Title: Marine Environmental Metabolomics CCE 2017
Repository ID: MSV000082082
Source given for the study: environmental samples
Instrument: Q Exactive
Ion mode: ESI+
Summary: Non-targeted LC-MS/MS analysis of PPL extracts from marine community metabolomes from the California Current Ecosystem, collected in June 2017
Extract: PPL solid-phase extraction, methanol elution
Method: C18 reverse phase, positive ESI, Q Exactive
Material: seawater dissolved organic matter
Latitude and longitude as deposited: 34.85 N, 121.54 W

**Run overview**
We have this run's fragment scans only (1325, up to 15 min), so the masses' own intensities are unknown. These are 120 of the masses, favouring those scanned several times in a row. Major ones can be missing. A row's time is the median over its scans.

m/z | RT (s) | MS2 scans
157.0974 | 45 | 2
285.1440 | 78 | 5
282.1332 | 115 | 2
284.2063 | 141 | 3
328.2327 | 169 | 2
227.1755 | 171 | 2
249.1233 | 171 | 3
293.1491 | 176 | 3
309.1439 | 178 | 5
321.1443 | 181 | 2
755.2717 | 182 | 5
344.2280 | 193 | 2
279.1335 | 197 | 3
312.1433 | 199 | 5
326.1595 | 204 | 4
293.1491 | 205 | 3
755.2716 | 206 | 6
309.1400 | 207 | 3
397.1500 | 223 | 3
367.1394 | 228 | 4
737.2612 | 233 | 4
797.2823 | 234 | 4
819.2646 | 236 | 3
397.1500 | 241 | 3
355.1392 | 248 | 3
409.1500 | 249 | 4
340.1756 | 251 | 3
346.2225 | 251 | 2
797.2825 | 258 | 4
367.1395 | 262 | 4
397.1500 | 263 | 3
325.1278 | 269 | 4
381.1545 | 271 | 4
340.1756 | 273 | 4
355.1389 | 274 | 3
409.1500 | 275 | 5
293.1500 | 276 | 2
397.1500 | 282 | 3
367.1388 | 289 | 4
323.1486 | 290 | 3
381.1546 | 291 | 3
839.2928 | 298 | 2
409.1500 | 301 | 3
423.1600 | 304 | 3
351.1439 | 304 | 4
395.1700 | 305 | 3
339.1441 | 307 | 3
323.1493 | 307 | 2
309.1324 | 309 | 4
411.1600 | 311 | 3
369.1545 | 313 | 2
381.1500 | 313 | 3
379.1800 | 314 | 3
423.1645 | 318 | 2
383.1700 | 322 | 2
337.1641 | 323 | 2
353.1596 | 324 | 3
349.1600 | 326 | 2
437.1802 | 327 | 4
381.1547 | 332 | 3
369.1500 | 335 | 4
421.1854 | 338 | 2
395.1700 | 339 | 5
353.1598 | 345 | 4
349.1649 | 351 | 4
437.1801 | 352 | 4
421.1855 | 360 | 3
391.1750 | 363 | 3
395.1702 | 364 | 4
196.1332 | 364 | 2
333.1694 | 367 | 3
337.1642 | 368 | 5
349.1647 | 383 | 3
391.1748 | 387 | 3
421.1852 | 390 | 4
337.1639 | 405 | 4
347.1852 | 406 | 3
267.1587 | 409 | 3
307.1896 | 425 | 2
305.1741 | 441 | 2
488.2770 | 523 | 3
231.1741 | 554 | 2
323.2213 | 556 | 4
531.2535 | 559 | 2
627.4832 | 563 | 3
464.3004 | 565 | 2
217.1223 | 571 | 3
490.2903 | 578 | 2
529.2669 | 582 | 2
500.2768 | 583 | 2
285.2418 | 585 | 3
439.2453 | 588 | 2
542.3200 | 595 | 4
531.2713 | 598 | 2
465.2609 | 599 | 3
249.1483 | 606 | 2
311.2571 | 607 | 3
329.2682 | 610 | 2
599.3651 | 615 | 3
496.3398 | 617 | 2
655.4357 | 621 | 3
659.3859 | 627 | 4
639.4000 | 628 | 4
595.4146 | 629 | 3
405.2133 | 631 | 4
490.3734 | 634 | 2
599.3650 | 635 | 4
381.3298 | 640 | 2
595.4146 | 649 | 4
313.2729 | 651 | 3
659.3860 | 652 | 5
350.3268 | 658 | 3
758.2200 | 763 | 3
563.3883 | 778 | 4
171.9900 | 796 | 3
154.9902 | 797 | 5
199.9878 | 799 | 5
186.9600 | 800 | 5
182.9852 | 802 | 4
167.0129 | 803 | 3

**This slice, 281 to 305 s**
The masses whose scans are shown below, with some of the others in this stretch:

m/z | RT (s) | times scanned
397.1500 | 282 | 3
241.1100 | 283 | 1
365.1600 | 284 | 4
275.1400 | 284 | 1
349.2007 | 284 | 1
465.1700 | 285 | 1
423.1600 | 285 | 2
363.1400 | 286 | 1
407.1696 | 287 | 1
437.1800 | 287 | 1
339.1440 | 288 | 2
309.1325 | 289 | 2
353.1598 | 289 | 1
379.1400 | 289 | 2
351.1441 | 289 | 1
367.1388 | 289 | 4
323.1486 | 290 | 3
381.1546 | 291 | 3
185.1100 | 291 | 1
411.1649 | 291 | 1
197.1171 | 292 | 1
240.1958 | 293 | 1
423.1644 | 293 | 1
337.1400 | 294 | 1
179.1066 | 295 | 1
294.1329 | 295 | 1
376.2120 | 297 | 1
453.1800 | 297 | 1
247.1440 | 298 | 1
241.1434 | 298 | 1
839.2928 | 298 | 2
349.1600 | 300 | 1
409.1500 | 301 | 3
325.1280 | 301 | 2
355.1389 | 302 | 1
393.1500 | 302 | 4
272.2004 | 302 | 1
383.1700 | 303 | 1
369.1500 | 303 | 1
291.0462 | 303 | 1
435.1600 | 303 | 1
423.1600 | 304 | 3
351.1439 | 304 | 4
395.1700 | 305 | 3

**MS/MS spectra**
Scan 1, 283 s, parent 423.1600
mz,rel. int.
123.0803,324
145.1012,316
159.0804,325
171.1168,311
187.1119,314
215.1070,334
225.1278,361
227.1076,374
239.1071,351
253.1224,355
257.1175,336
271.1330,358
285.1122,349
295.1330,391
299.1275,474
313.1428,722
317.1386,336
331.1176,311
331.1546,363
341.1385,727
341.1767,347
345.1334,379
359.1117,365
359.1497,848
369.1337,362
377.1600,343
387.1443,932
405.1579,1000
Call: Reads as calcium adduct ion (CaC16H33NO7S+). This scan alone may not settle the call. Estimated probability 0.80.

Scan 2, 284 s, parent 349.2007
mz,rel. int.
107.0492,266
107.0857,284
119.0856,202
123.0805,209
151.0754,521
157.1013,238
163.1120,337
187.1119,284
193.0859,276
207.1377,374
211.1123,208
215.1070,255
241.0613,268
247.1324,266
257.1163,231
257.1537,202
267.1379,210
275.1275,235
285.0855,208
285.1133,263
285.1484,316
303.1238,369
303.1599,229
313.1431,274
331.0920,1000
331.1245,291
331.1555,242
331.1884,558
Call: Ion formula C20H29O5+; adduct and structure open. Estimated probability 0.99.
Fragment ions: m/z 303.1599 C18H23O4+ (C2H6O lost) | m/z 285.1484 C18H21O3+ | m/z 275.1275 C16H19O4+ (C4H10O lost) | m/z 267.1379 C18H19O2+ | m/z 257.1537 C17H21O2+ (C3H8O3 lost) | m/z 247.1324 C15H19O3+ | m/z 215.1070 C14H15O2+ | m/z 207.1377 C13H19O2+ | m/z 193.0859 C11H13O3+ | m/z 187.1119 C13H15O+ | m/z 163.1120 C11H15O+ | m/z 157.1013 C12H13+ | m/z 151.0754 C9H11O2+ | m/z 123.0805 C8H11O+ | m/z 119.0856 C9H11+ | m/z 107.0857 C8H11+ | m/z 107.0492 C7H7O+

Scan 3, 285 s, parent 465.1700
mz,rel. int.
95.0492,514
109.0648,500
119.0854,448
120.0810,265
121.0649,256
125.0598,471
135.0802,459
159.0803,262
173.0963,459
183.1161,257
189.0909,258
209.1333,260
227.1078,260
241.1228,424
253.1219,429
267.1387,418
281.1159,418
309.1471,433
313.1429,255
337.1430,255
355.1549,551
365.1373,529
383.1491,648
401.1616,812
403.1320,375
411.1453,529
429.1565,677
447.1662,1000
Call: Reads as metal adduct ion. Estimated probability 0.51.

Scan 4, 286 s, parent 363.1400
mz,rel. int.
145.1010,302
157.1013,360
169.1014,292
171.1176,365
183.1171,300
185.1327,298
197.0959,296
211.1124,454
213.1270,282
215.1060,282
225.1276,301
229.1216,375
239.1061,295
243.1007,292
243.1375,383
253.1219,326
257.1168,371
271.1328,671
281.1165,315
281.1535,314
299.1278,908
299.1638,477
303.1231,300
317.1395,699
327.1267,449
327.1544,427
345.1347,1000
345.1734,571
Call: Small ions: 169.1014 C13H13+, 157.1013 C12H13+.

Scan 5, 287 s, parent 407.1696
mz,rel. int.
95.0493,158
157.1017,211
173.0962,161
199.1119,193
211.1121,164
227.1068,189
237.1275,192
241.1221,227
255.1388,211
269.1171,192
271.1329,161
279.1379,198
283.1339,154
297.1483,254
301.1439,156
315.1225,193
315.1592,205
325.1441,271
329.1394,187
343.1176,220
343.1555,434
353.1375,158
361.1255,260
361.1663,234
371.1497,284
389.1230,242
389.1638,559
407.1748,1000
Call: Neutral losses: 2 H2O to 371.1497, 3 H2O to 353.1375, C6H12O6 to 227.1068. Small ions: 157.1017 C12H13+, 95.0493 C6H7O+.

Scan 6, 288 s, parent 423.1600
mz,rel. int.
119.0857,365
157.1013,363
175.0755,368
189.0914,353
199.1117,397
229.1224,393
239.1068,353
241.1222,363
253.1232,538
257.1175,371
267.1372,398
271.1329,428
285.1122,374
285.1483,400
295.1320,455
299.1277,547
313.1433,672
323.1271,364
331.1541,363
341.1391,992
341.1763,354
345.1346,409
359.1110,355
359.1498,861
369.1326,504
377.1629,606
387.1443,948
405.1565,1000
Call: Reads as calcium adduct ion (CaC16H33NO7S+). This scan alone may not settle the call. Estimated probability 0.80.

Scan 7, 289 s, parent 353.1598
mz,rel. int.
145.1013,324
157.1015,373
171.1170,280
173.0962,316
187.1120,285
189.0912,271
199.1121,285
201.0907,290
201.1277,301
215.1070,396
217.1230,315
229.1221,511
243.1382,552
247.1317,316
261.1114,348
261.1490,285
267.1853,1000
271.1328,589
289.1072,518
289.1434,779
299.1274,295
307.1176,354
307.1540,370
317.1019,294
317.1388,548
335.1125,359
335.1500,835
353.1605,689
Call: C18H25O7+; most likely C18H24O7 as [M+H]+. No structure assigned. Estimated probability 0.96.
Fragment ions: m/z 353.1605 C18H25O7+ precursor | m/z 335.1500 C18H23O6+ (H2O lost) | m/z 317.1388 C18H21O5+ (2 H2O lost) | m/z 307.1540 C17H23O5+ (CH2O2 lost) | m/z 307.1176 C16H19O6+ (C2H6O lost) | m/z 299.1274 C18H19O4+ (3 H2O lost) | m/z 289.1434 C17H21O4+ (CH2O2 + H2O lost) | m/z 289.1072 C16H17O5+ | m/z 271.1328 C17H19O3+ | m/z 261.1490 C16H21O3+ (C2H4O4 lost) | m/z 261.1114 C15H17O4+ (C3H8O3 lost) | m/z 243.1382 C16H19O2+ | m/z 229.1221 C15H17O2+ | m/z 217.1230 C14H17O2+ | m/z 215.1070 C14H15O2+ | m/z 201.1277 C14H17O+ | m/z 201.0907 C13H13O2+ | m/z 199.1121 C14H15O+ | m/z 189.0912 C12H13O2+ | m/z 187.1120 C13H15O+ | m/z 173.0962 C12H13O+ | m/z 171.1170 C13H15+ | m/z 157.1015 C12H13+

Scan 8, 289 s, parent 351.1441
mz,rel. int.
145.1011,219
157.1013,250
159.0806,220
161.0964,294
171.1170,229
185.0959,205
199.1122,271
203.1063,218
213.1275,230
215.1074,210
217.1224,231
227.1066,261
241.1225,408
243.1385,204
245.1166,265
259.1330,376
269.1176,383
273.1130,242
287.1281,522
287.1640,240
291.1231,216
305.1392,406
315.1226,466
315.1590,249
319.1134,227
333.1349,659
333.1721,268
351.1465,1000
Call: Neutral losses: H2O to 333.1349, 2 H2O to 315.1226, CH2O2 to 305.1392, CH2O2 + H2O to 287.1281. Small ions: 171.1170 C13H15+, 157.1013 C12H13+.

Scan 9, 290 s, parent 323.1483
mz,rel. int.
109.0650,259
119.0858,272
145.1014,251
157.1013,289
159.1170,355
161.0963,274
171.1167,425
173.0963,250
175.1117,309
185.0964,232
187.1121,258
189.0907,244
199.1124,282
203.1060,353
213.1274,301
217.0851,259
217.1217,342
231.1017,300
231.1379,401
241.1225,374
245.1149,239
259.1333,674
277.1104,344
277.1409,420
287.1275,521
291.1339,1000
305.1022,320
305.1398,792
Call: Neutral losses: 2 H2O to 287.1275, CH2O2 + H2O to 259.1333, C6H10O5 to 161.0963. Small ions: 171.1167 C13H15+, 159.1170 C12H15+, 157.1013 C12H13+, 119.0858 C9H11+, 109.0650 C7H9O+.

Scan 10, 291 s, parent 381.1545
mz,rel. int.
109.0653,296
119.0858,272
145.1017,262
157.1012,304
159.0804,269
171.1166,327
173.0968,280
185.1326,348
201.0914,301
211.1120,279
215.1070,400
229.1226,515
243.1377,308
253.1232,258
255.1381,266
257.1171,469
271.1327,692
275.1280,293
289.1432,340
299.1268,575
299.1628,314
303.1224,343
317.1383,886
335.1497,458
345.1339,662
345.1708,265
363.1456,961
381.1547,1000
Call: C19H25O8+; most likely C19H24O8 as [M+H]+. No structure assigned. Estimated probability 0.95.
Fragment ions: m/z 381.1547 C19H25O8+ precursor | m/z 345.1339 C19H21O6+ (2 H2O lost) | m/z 335.1497 C18H23O6+ (CH2O2 lost) | m/z 317.1383 C18H21O5+ (CH2O2 + H2O lost) | m/z 303.1224 C17H19O5+ (C2H6O3 lost) | m/z 289.1432 C17H21O4+ (C2H4O4 lost) | m/z 275.1280 C16H19O4+ | m/z 271.1327 C17H19O3+ | m/z 257.1171 C16H17O3+ | m/z 255.1381 C17H19O2+ | m/z 253.1232 C17H17O2+ | m/z 243.1377 C16H19O2+ | m/z 229.1226 C15H17O2+ | m/z 215.1070 C14H15O2+ | m/z 211.1120 C15H15O+ | m/z 201.0914 C13H13O2+ | m/z 185.1326 C14H17+ | m/z 173.0968 C12H13O+ | m/z 171.1166 C13H15+ | m/z 159.0804 C11H11O+ | m/z 157.1012 C12H13+ | m/z 119.0858 C9H11+ | m/z 109.0653 C7H9O+

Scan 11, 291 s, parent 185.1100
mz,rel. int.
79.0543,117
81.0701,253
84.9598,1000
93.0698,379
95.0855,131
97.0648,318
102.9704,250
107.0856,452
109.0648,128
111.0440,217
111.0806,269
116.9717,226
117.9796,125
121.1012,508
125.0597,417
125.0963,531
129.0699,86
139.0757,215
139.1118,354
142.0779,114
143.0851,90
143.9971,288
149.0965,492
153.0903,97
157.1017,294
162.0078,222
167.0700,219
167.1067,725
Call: Reads as inorganic or metal-containing ion. This scan alone may not settle the call. Estimated probability 0.78.

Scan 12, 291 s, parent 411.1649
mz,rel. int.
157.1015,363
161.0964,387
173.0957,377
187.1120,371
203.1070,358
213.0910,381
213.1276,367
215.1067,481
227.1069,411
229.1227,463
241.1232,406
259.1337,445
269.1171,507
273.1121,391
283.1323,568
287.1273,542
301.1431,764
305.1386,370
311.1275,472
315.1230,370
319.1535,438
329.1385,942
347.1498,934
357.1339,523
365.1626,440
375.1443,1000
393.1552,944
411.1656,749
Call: [M+H]+ of C20H26O9; a weak lead is Bruceine D, CC1=CC(=O)C(O)C2(C)C1CC1OC(=O)C(O)C3(O)C4(C)OCC13C2C(O)C4O or something close to it. Estimated probability 0.70.
Fragment ions: m/z 411.1656 C20H27O9+ precursor | m/z 393.1552 C20H25O8+ (H2O lost) | m/z 375.1443 C20H23O7+ (2 H2O lost) | m/z 357.1339 C20H21O6+ (3 H2O lost) | m/z 347.1498 C19H23O6+ (CH2O2 + H2O lost) | m/z 329.1385 C19H21O5+ | m/z 319.1535 C18H23O5+ (C2H4O4 lost) | m/z 315.1230 C18H19O5+ | m/z 311.1275 C19H19O4+ | m/z 305.1386 C17H21O5+ | m/z 301.1431 C18H21O4+ | m/z 287.1273 C17H19O4+ | m/z 283.1323 C18H19O3+ | m/z 273.1121 C16H17O4+ | m/z 269.1171 C17H17O3+ | m/z 259.1337 C16H19O3+ | m/z 241.1232 C16H17O2+ | m/z 229.1227 C15H17O2+ | m/z 227.1069 C15H15O2+ | m/z 215.1067 C14H15O2+ | m/z 213.1276 C15H17O+ | m/z 213.0910 C14H13O2+ | m/z 203.1070 C13H15O2+ | m/z 187.1120 C13H15O+ | m/z 173.0957 C12H13O+ | m/z 161.0964 C11H13O+ | m/z 157.1015 C12H13+

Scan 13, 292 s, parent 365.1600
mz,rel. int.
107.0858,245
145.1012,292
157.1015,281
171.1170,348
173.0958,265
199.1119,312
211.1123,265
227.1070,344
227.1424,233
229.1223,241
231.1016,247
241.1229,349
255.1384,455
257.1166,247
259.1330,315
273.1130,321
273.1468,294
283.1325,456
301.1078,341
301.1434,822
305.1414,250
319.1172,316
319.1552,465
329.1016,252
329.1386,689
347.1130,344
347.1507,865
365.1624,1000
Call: Neutral losses: H2O to 347.1507, 2 H2O to 329.1386, CH2O2 to 319.1552, CH2O2 + H2O to 301.1434. Small ions: 171.1170 C13H15+, 157.1015 C12H13+, 107.0858 C8H11+.

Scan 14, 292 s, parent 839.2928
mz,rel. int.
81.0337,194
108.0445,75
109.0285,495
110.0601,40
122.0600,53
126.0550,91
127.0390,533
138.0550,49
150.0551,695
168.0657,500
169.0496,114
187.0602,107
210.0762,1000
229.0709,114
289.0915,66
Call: C34H51N2O22+; most likely C34H47NO22 as [M+NH4]+. No structure assigned. Estimated probability 0.71.
Fragment ions: m/z 289.0915 C12H17O8+ | m/z 229.0709 C10H13O6+ | m/z 210.0762 C10H12NO4+ | m/z 187.0602 C8H11O5+ | m/z 169.0496 C8H9O4+ | m/z 168.0657 C8H10NO3+ | m/z 150.0551 C8H8NO2+ | m/z 138.0550 C7H8NO2+ | m/z 127.0390 C6H7O3+ | m/z 126.0550 C6H8NO2+ | m/z 122.0600 C7H8NO+ | m/z 110.0601 C6H8NO+ | m/z 109.0285 C6H5O2+ | m/z 108.0445 C6H6NO+ | m/z 81.0337 C5H5O+

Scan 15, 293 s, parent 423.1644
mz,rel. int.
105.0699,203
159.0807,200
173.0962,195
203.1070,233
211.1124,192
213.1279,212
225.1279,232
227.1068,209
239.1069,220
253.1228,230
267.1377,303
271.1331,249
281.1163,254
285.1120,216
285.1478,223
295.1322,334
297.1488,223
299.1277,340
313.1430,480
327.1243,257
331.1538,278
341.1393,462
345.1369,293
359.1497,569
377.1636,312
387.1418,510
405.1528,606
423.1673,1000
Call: C21H27O9+; most likely C21H26O9 as [M+H]+. No structure assigned. Estimated probability 0.91. Class: Prenol lipids.
Fragment ions: m/z 423.1673 C21H27O9+ precursor | m/z 359.1497 C20H23O6+ (CH2O2 + H2O lost) | m/z 341.1393 C20H21O5+ | m/z 331.1538 C19H23O5+ (C2H4O4 lost) | m/z 313.1430 C19H21O4+ | m/z 299.1277 C18H19O4+ | m/z 297.1488 C19H21O3+ | m/z 295.1322 C19H19O3+ | m/z 285.1478 C18H21O3+ | m/z 285.1120 C17H17O4+ | m/z 271.1331 C17H19O3+ | m/z 267.1377 C18H19O2+ | m/z 253.1228 C17H17O2+ | m/z 239.1069 C16H15O2+ | m/z 227.1068 C15H15O2+ | m/z 225.1279 C16H17O+ | m/z 213.1279 C15H17O+ | m/z 211.1124 C15H15O+ | m/z 203.1070 C13H15O2+ | m/z 173.0962 C12H13O+ | m/z 159.0807 C11H11O+ | m/z 105.0699 C8H9+

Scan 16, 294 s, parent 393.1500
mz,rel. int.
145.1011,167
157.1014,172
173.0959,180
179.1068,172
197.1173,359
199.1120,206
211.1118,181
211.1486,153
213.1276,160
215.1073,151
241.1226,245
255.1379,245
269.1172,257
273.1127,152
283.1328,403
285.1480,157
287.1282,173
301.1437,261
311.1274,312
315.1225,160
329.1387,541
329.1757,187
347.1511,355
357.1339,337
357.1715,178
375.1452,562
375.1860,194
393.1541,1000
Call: Reads as calcium adduct ion (CaC15H31NO6S+). Estimated probability 0.61.

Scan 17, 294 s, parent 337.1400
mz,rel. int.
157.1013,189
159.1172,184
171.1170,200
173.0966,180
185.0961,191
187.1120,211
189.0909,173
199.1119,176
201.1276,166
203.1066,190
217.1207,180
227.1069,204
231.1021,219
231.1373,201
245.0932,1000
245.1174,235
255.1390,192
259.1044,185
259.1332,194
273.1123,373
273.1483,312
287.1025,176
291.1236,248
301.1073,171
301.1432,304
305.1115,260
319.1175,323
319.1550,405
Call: Small ions: 171.1170 C13H15+, 159.1172 C12H15+, 157.1013 C12H13+.

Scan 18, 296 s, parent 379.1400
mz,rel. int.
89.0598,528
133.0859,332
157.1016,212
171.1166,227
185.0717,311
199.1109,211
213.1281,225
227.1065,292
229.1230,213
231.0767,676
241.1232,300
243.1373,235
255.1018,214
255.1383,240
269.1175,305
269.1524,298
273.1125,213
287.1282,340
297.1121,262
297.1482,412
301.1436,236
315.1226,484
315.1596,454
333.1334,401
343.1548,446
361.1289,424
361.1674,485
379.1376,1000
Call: Ion formula probably C19H23O8+. Estimated probability 0.55.
Fragment ions: m/z 379.1376 C19H23O8+ precursor | m/z 361.1289 C19H21O7+ (H2O lost) | m/z 333.1334 C18H21O6+ (CH2O2 lost) | m/z 315.1226 C18H19O5+ (CH2O2 + H2O lost) | m/z 301.1436 C18H21O4+ (CH2O4 lost) | m/z 297.1121 C18H17O4+ | m/z 287.1282 C17H19O4+ (C2H4O4 lost) | m/z 273.1125 C16H17O4+ | m/z 269.1175 C17H17O3+ | m/z 255.1383 C17H19O2+ | m/z 255.1018 C16H15O3+ | m/z 243.1373 C16H19O2+ | m/z 241.1232 C16H17O2+ | m/z 229.1230 C15H17O2+ | m/z 227.1065 C15H15O2+ | m/z 213.1281 C15H17O+ | m/z 199.1109 C14H15O+ | m/z 171.1166 C13H15+ | m/z 157.1016 C12H13+ | m/z 89.0598 C4H9O2+

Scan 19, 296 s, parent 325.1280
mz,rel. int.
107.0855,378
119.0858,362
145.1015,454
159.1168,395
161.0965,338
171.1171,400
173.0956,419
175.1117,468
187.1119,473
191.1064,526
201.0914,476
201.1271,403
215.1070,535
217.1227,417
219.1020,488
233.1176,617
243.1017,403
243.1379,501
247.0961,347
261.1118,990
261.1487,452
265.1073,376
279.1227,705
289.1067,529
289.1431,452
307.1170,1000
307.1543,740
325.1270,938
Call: C16H21O7+; most likely C16H20O7 as [M+H]+. No structure assigned. Estimated probability 0.85.
Fragment ions: m/z 325.1270 C16H21O7+ precursor | m/z 307.1170 C16H19O6+ (H2O lost) | m/z 289.1067 C16H17O5+ (2 H2O lost) | m/z 279.1227 C15H19O5+ (CH2O2 lost) | m/z 265.1073 C14H17O5+ (C2H4O2 lost) | m/z 261.1118 C15H17O4+ (CH2O2 + H2O lost) | m/z 247.0961 C14H15O4+ (C2H6O3 lost) | m/z 243.1017 C15H15O3+ | m/z 233.1176 C14H17O3+ (C2H4O4 lost) | m/z 219.1020 C13H15O3+ | m/z 217.1227 C14H17O2+ | m/z 215.1070 C14H15O2+ | m/z 201.1271 C14H17O+ | m/z 201.0914 C13H13O2+ | m/z 191.1064 C12H15O2+ | m/z 187.1119 C13H15O+ | m/z 175.1117 C12H15O+ | m/z 173.0956 C12H13O+ | m/z 171.1171 C13H15+ | m/z 161.0965 C11H13O+ | m/z 159.1168 C12H15+ | m/z 119.0858 C9H11+ | m/z 107.0855 C8H11+

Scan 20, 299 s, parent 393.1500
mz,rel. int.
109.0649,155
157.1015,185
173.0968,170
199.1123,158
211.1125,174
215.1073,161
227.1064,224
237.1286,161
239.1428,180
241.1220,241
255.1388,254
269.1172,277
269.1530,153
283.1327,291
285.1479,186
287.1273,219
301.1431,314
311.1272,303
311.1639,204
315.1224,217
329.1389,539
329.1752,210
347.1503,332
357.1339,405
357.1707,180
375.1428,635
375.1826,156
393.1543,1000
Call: Reads as calcium adduct ion (CaC15H31NO6S+). Estimated probability 0.52.

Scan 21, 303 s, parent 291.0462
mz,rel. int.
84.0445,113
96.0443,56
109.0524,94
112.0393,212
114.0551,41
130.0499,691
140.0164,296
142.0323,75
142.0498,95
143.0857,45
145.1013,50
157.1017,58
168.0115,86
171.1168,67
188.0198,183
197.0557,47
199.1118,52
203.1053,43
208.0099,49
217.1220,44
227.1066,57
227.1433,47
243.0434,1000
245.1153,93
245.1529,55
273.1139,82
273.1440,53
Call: C10H15N2O4S2+; most likely C10H14N2O4S2 as [M+H]+. No structure assigned. Estimated probability 0.71.
Fragment ions: m/z 243.0434 C9H11N2O4S+ (CH4S lost) | m/z 208.0099 C6H10NO3S2+ (C4H5NO lost) | m/z 197.0557 C8H9N2O4+ (C2H6S2 lost) | m/z 188.0198 C7H10NOS2+ | m/z 168.0115 C7H6NO2S+ | m/z 142.0498 C6H8NO3+ | m/z 142.0323 C6H8NOS+ | m/z 140.0164 C6H6NOS+ | m/z 130.0499 C5H8NO3+ | m/z 114.0551 C5H8NO2+ | m/z 112.0393 C5H6NO2+ | m/z 96.0443 C5H6NO+ | m/z 84.0445 C4H6NO+

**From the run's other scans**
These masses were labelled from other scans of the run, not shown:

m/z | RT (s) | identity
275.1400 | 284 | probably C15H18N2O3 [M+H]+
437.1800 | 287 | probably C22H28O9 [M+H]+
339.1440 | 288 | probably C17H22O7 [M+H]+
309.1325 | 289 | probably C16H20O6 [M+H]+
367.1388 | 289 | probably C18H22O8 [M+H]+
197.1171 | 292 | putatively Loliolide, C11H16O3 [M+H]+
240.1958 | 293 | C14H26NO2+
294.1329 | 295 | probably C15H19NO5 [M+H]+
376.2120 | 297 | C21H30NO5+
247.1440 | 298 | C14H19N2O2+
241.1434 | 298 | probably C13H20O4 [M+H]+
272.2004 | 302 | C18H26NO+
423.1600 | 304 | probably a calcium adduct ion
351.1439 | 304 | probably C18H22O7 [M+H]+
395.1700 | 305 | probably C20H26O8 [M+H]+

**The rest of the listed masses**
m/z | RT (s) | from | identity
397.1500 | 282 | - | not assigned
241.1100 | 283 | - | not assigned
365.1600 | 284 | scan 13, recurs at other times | not assigned (perhaps background, or a peak's tail)
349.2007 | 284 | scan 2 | C20H29O5+
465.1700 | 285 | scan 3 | probably a metal adduct ion
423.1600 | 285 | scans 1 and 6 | probably a calcium adduct ion
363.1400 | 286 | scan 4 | not assigned
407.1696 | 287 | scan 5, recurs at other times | not assigned (perhaps background, or a peak's tail)
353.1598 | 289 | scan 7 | probably C18H24O7 [M+H]+
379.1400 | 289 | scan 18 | tentatively C19H23O8+
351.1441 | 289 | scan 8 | not assigned
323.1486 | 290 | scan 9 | not assigned
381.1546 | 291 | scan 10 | probably C19H24O8 [M+H]+
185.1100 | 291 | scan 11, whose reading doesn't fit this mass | not assigned
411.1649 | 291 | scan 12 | tentatively Bruceine D or an isomer, C20H26O9 [M+H]+
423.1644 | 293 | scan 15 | probably C21H26O9 [M+H]+
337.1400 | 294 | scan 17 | not assigned
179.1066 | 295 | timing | probably [M+H-H2O]+ of the molecule that gives 197.1171 (putatively Loliolide)
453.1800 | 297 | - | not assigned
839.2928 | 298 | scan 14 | probably C34H47NO22 [M+NH4]+
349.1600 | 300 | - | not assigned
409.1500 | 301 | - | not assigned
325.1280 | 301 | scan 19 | probably C16H20O7 [M+H]+
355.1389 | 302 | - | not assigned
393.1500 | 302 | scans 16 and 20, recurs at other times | probably a calcium adduct ion (perhaps background, or a peak's tail)
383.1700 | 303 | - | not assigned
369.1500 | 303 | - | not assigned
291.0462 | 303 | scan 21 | probably C10H14N2O4S2 [M+H]+
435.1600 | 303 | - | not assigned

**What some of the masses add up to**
- At 292 s, 2 masses probably come from one molecule, putatively Loliolide (C11H16O3): 197.1171 [M+H]+ and 179.1066 [M+H-H2O]+.